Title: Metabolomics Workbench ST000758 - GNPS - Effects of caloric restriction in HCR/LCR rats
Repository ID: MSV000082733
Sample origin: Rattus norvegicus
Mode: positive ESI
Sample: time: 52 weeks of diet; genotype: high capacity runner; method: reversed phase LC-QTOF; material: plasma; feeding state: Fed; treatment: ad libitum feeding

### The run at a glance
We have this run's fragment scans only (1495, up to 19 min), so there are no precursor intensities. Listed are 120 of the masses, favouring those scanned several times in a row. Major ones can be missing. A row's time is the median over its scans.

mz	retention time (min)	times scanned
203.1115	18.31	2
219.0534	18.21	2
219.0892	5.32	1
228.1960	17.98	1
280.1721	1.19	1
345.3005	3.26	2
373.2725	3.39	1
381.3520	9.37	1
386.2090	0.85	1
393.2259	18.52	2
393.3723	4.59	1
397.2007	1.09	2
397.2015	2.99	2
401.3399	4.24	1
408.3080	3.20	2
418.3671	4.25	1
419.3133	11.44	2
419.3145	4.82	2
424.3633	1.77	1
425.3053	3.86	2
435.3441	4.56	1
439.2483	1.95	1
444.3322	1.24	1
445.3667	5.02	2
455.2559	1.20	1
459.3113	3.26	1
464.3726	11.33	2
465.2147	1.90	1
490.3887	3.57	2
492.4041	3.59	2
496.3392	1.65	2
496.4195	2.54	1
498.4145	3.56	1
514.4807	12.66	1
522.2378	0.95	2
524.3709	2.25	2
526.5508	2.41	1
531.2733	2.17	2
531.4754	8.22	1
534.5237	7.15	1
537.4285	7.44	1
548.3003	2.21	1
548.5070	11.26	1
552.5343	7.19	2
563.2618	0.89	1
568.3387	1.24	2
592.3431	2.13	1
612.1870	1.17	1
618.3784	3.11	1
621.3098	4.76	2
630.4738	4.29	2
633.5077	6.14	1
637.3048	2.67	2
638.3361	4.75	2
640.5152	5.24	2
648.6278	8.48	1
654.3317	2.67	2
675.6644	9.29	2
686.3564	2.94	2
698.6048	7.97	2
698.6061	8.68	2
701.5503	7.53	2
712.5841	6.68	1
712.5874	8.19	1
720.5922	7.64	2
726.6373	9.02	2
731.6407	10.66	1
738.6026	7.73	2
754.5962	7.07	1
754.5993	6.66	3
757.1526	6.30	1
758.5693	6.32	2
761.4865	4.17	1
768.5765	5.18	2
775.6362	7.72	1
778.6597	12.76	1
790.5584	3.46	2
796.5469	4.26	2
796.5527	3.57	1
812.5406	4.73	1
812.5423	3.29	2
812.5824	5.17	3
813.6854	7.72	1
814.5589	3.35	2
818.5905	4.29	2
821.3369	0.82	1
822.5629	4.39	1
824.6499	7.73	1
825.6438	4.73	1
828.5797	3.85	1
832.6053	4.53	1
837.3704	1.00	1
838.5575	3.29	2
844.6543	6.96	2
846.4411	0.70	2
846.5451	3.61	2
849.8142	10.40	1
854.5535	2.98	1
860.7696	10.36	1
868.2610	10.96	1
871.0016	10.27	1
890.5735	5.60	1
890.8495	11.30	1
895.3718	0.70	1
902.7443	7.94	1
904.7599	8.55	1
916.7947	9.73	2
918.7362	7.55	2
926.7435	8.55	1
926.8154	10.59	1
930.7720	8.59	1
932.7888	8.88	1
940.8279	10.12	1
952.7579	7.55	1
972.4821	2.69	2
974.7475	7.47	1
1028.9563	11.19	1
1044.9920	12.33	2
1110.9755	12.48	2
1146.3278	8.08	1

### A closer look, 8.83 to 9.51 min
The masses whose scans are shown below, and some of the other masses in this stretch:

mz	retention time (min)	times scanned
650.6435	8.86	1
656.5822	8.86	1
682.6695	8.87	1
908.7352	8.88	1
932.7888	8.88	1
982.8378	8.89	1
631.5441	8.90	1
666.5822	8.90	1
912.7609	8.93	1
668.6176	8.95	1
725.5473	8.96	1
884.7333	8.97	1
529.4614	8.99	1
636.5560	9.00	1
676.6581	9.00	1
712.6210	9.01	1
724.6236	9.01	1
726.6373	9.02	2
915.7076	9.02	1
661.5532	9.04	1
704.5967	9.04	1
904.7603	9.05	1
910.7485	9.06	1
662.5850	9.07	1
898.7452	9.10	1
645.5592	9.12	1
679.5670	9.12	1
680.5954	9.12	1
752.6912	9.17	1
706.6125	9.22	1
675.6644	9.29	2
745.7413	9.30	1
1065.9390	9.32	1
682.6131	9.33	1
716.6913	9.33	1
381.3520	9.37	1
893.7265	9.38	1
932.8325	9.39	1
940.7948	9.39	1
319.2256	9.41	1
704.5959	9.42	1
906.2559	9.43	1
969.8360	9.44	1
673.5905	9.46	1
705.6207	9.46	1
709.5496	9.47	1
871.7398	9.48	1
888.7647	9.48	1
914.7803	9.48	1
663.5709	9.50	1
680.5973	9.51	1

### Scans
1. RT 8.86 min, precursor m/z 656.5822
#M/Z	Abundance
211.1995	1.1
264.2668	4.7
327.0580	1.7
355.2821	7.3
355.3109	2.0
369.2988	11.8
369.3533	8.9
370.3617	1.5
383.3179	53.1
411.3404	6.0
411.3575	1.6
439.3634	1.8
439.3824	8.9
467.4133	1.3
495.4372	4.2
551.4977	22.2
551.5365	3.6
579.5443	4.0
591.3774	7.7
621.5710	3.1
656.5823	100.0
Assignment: Likely formula C39H74O6 ([M+NH4]+, ion C39H78NO6+). Confidence 0.93. Likely class: Glycerolipids. A better scan would help confirm this.
Assigned peaks: 656.5823 C39H78NO6+ (precursor); 383.3179 C23H43O4+; 369.2988 C22H41O4+

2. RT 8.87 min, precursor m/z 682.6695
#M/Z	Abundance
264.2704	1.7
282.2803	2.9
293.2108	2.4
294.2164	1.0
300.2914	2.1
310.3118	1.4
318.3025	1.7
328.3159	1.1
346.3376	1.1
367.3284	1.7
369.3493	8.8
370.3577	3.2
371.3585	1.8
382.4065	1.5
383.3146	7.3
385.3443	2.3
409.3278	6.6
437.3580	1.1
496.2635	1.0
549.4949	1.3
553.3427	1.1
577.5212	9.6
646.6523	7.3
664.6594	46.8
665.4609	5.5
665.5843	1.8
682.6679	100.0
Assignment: A weak lead: Cer 43:0;O3, C43H87NO4, [M+H]+. Confidence 0.53.
Assigned peaks: 682.6679 C43H88NO4+ (precursor); 664.6594 C43H86NO3+ loss of H2O; 646.6523 C43H84NO2+ loss of 2 H2O; 300.2914 C18H38NO2+; 282.2803 C18H36NO+

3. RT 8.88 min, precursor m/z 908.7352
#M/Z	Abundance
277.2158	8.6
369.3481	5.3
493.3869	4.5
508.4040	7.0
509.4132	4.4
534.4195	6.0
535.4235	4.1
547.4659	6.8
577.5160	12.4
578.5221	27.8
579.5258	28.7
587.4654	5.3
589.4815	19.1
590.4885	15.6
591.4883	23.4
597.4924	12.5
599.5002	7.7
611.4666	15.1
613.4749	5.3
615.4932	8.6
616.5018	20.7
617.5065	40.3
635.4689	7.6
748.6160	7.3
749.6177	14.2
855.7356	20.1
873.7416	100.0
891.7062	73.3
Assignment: Best ion formula, uncertain: C57H98NO7+. A better scan would help confirm this.

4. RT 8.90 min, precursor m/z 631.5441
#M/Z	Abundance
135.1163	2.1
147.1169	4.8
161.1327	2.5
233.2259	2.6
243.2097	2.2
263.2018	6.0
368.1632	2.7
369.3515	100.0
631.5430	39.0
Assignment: A weak lead: CE 17:4, C44H70O2, [M+H]+. Confidence 0.92.
Assigned peaks: 631.5430 C44H71O2+ (precursor); 369.3515 C27H45+; 263.2018 C17H27O2+; 147.1169 C11H15+

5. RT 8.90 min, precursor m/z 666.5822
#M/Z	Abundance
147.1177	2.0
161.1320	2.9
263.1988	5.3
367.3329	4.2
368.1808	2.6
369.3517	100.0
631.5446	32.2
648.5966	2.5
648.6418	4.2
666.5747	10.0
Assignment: Likely formula C44H72O3 ([M+NH4]+, ion C44H76NO3+). Confidence 0.99. Likely class: Steroids and steroid derivatives.
Chance of each structure for C44H72O3 [M+NH4]+: CCCCCc1ccc(CCCCCCCC(=O)OC2CCC3(C)C(=CCC4C3CCC3(C)C(C(C)CCCC(C)C)CCC43)C2)o1 11%; CCCCCc1cc(C)c(CCCCCCC(=O)OC2CCC3(C)C(=CCC4C3CCC3(C)C(C(C)CCCC(C)C)CCC43)C2)o1 5%; CCCc1cc(C)c(CCCCCCCCC(=O)OC2CCC3(C)C(=CCC4C3CCC3(C)C(C(C)CCCC(C)C)CCC43)C2)o1 5%; CCCCCCCc1cc(C)c(CCCCC(=O)OC2CCC3(C)C(=CCC4C3CCC3(C)C(C(C)CCCC(C)C)CCC43)C2)o1 5%; none of these 74%
Assigned peaks: 631.5446 C44H71O2+ loss of H2O + NH3; 369.3517 C27H45+

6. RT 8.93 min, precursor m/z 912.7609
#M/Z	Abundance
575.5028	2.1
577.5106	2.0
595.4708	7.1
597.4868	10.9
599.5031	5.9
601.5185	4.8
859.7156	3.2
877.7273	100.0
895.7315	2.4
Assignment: Best ion formula, uncertain: C57H102NO7+.
Assigned peaks: 877.7273 C57H97O6+ loss of H2O + NH3; 601.5185 C39H69O4+; 599.5031 C39H67O4+; 597.4868 C39H65O4+; 595.4708 C39H63O4+

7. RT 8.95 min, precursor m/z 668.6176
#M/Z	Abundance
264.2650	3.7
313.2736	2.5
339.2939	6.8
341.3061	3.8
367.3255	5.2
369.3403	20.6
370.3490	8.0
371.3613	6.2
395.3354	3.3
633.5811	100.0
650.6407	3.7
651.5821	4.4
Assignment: Likely formula C41H78O5 ([M+NH4]+, ion C41H82NO5+). Confidence 0.97. Likely class: Glycerolipids.
Assigned peaks: 633.5811 C41H77O4+ loss of H2O + NH3

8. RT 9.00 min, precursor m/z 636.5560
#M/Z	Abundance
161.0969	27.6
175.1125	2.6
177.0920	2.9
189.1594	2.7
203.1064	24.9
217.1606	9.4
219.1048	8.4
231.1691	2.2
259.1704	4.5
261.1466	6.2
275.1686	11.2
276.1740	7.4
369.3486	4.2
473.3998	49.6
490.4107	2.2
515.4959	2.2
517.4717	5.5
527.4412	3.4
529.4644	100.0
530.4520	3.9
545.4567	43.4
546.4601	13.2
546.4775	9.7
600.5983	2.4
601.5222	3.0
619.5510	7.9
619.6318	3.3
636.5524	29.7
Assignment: Best ion formula, uncertain: C39H74NO5+. Much of the strong signal is not assigned to this ion.

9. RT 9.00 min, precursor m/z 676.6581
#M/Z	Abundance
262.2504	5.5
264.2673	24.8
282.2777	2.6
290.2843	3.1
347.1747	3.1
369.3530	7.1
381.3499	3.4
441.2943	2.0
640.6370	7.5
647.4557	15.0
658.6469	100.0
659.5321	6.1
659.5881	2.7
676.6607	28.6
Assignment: The ion is C44H86NO3+. A better scan would help confirm this.

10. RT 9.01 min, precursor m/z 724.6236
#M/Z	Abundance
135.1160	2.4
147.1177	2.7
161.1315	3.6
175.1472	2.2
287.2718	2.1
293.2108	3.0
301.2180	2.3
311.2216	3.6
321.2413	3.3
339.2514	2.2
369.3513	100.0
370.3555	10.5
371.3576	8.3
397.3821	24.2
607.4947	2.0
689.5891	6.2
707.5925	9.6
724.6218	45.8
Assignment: A weak lead: CE 20:3;O2, C47H78O4, [M+NH4]+. Confidence 0.57.
Assigned peaks: 724.6218 C47H82NO4+ (precursor); 689.5891 C47H77O3+ loss of H2O + NH3; 397.3821 C29H49+; 369.3513 C27H45+

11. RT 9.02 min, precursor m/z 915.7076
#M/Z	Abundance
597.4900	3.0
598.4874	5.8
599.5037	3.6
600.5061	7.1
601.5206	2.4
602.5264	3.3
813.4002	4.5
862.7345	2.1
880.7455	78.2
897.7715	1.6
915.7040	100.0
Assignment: Best ion formula, uncertain: C57H96NaO7+. This ion alone may not settle the call.

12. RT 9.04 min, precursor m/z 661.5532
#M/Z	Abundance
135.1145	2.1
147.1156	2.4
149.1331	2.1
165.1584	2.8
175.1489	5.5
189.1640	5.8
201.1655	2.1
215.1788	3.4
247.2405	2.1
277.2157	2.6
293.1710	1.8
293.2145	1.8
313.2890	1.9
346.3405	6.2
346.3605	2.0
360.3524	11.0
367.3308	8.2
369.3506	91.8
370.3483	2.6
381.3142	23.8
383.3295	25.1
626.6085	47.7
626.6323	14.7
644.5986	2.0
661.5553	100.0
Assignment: A weak lead: CE 18:4;O, C45H72O3, [M+H]+. A better scan would help confirm this. Confidence 0.58.
Assigned peaks: 661.5553 C45H73O3+ (precursor); 383.3295 C27H43O+; 381.3142 C27H41O+; 369.3506 C27H45+; 189.1640 C14H21+; 175.1489 C13H19+

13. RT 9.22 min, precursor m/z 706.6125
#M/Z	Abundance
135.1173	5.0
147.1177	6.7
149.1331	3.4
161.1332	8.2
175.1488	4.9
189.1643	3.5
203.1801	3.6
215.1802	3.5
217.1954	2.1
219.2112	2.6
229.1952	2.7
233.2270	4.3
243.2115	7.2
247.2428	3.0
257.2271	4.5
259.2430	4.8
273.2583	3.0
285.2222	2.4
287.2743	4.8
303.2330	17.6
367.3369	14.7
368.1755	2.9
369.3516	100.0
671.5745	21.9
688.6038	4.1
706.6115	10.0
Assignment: The ion is C47H80NO3+. Confidence 1.00. Likely class: Steroids and steroid derivatives.
Assigned peaks: 706.6115 C47H80NO3+ (precursor); 688.6038 C47H78NO2+ loss of H2O; 671.5745 C47H75O2+ loss of H2O + NH3; 369.3516 C27H45+; 367.3369 C27H43+; 303.2330 C20H31O2+; 287.2743 C21H35+; 259.2430 C19H31+; 257.2271 C19H29+; 243.2115 C18H27+; 233.2270 C17H29+; 175.1488 C13H19+; 161.1332 C12H17+; 147.1177 C11H15+; 135.1173 C10H15+

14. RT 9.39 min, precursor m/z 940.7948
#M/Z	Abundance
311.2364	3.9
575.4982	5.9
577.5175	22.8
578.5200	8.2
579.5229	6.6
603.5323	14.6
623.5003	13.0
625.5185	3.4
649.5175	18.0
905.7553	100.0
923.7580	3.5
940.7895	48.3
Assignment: Best ion formula, uncertain: C59H106NO7+. A better scan would help confirm this.

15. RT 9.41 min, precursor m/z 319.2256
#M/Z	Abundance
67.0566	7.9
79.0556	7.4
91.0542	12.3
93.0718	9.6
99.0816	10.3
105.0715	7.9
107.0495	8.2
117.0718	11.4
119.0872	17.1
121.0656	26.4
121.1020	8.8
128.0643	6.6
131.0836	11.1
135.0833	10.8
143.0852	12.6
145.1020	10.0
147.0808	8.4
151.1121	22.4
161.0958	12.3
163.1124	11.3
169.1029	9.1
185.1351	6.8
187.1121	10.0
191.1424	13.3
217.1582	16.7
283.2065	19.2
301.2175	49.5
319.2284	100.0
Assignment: Level 3: related to the [M+H]+ ion of a known compound, CCCCC=CC=CC1=C(C=CCCCCC(=O)O)CCC1=O, with +H2 (+2.0157 Da). Ion C20H31O3+, neutral C20H30O3. The link is tentative.
Assigned peaks: 319.2284 C20H31O3+ (precursor); 301.2175 C20H29O2+ loss of H2O; 283.2065 C20H27O+ loss of 2 H2O; 217.1582 C15H21O+; 191.1424 C13H19O+; 187.1121 C13H15O+; 163.1124 C11H15O+; 161.0958 C11H13O+; 147.0808 C10H11O+; 145.1020 C11H13+; 143.0852 C11H11+; 121.1020 C9H13+; 121.0656 C8H9O+; 107.0495 C7H7O+; 91.0542 C7H7+

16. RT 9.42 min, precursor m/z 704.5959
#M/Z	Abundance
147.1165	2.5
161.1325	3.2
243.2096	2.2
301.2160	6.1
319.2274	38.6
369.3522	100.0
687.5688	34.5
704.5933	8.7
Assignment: The ion is C47H78NO3+. Confidence 0.99. Likely class: Steroids and steroid derivatives.
Assigned peaks: 704.5933 C47H78NO3+ (precursor); 687.5688 C47H75O3+ loss of NH3; 369.3522 C27H45+; 319.2274 C20H31O3+; 301.2160 C20H29O2+

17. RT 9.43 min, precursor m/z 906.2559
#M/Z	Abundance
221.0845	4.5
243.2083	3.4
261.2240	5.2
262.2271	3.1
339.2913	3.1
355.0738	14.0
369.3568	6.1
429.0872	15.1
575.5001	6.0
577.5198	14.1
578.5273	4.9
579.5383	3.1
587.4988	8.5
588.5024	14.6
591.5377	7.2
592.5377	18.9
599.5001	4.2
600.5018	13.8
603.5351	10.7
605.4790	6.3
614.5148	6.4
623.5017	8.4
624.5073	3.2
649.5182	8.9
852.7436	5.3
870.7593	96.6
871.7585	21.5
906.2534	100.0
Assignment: Likely siloxane background ion. A better scan would help confirm this. Confidence 0.93.

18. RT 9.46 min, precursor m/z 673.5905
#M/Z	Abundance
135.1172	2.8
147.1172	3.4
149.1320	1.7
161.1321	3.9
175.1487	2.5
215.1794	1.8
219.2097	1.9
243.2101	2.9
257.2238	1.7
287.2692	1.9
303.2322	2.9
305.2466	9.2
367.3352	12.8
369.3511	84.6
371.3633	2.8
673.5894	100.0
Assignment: Probably CE 20:4, C47H76O2, as [M+H]+. A better scan would help confirm this. Confidence 0.85.
Assigned peaks: 673.5894 C47H77O2+ (precursor); 369.3511 C27H45+; 367.3352 C27H43+; 305.2466 C20H33O2+; 161.1321 C12H17+; 147.1172 C11H15+

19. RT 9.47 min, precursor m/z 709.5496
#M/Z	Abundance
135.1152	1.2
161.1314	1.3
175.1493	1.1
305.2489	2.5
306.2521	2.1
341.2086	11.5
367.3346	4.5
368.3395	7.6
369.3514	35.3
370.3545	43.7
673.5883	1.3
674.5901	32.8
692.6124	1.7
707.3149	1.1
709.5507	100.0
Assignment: Best ion formula, uncertain: C47H74NaO3+. This ion alone may not settle the call.

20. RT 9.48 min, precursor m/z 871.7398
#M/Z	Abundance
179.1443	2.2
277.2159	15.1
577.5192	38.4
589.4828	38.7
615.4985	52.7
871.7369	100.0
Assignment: Best ion formula, uncertain: C55H99O7+.
Assigned peaks: 871.7369 C55H99O7+ (precursor); 615.4985 C39H67O5+; 589.4828 C37H65O5+; 577.5192 C37H69O4+; 277.2159 C18H29O2+; 179.1443 C12H19O+

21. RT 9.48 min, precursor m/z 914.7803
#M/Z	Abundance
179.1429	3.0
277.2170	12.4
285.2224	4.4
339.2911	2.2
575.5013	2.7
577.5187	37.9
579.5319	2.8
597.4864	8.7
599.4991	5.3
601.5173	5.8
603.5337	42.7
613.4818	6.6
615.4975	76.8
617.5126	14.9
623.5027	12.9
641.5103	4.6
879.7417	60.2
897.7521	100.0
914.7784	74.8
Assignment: Best ion formula, uncertain: C57H104NO7+.
Assigned peaks: 914.7784 C57H104NO7+ (precursor); 897.7521 C57H101O7+ loss of NH3; 879.7417 C57H99O6+ loss of H2O + NH3; 617.5126 C39H69O5+; 615.4975 C39H67O5+; 613.4818 C39H65O5+; 603.5337 C39H71O4+; 601.5173 C39H69O4+; 597.4864 C39H65O4+; 577.5187 C37H69O4+; 285.2224 C20H29O+; 277.2170 C18H29O2+

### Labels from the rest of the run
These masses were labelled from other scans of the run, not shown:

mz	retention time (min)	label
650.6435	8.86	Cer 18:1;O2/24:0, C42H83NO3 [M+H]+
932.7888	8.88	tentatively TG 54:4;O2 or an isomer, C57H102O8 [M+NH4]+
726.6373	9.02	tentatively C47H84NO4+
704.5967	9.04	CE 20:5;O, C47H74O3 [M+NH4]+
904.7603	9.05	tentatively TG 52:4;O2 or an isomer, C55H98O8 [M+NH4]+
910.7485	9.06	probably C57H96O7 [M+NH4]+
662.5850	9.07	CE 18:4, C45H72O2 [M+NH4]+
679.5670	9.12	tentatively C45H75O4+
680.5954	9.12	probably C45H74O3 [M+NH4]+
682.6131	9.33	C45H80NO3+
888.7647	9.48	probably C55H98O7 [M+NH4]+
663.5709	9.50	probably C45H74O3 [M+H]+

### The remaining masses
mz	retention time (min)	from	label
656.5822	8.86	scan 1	probably C39H74O6 [M+NH4]+
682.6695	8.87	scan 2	tentatively Cer 43:0;O3, C43H87NO4 [M+H]+
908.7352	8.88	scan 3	tentatively C57H98NO7+
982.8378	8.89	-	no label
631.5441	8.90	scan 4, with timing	tentatively CE 17:4, C44H70O2 [M+H]+, though it may just be [M+H-H2O]+ of the molecule that gives 666.5822 (C44H72O3)
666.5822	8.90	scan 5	probably C44H72O3 [M+NH4]+
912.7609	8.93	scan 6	tentatively C57H102NO7+
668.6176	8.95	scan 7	probably C41H78O5 [M+NH4]+
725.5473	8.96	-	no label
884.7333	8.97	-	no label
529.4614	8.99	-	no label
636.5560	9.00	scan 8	tentatively C39H74NO5+ (the spectrum may be mixed)
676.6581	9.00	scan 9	probably C44H86NO3+
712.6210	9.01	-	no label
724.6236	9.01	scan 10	tentatively CE 20:3;O2, C47H78O4 [M+NH4]+
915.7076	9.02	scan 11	tentatively C57H96NaO7+
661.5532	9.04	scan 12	tentatively CE 18:4;O, C45H72O3 [M+H]+
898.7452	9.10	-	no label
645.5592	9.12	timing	probably [M+H]+ of the molecule that gives 662.5850 (CE 18:4)
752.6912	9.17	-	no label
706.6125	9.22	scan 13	C47H80NO3+
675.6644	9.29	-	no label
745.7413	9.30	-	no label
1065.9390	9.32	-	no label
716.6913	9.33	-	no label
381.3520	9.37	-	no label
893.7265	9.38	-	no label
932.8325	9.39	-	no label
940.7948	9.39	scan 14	tentatively C59H106NO7+
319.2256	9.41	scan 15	probably C20H30O3 [M+H]+
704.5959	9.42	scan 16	C47H78NO3+
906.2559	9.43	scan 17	probably a siloxane background ion
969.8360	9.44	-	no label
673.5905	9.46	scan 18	likely CE 20:4, C47H76O2 [M+H]+
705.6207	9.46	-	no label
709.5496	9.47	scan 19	tentatively C47H74NaO3+
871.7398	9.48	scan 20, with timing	probably [M+H]+ of the molecule that gives 888.7647 (C55H98O7)
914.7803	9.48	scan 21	tentatively C57H104NO7+
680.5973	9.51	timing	probably [M+NH4]+ of the molecule that gives 663.5709 (C45H74O3)

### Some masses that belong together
- At 9.07 min, 2 masses probably come from one molecule, CE 18:4 (C45H72O2): 662.5850 [M+NH4]+ and 645.5592 [M+H]+.
- At 9.48 min, 2 masses probably come from one molecule, C55H98O7: 888.7647 [M+NH4]+ and 871.7398 [M+H]+.
- At 9.50 min, 2 masses probably come from one molecule, C45H74O3: 663.5709 [M+H]+ and 680.5973 [M+NH4]+.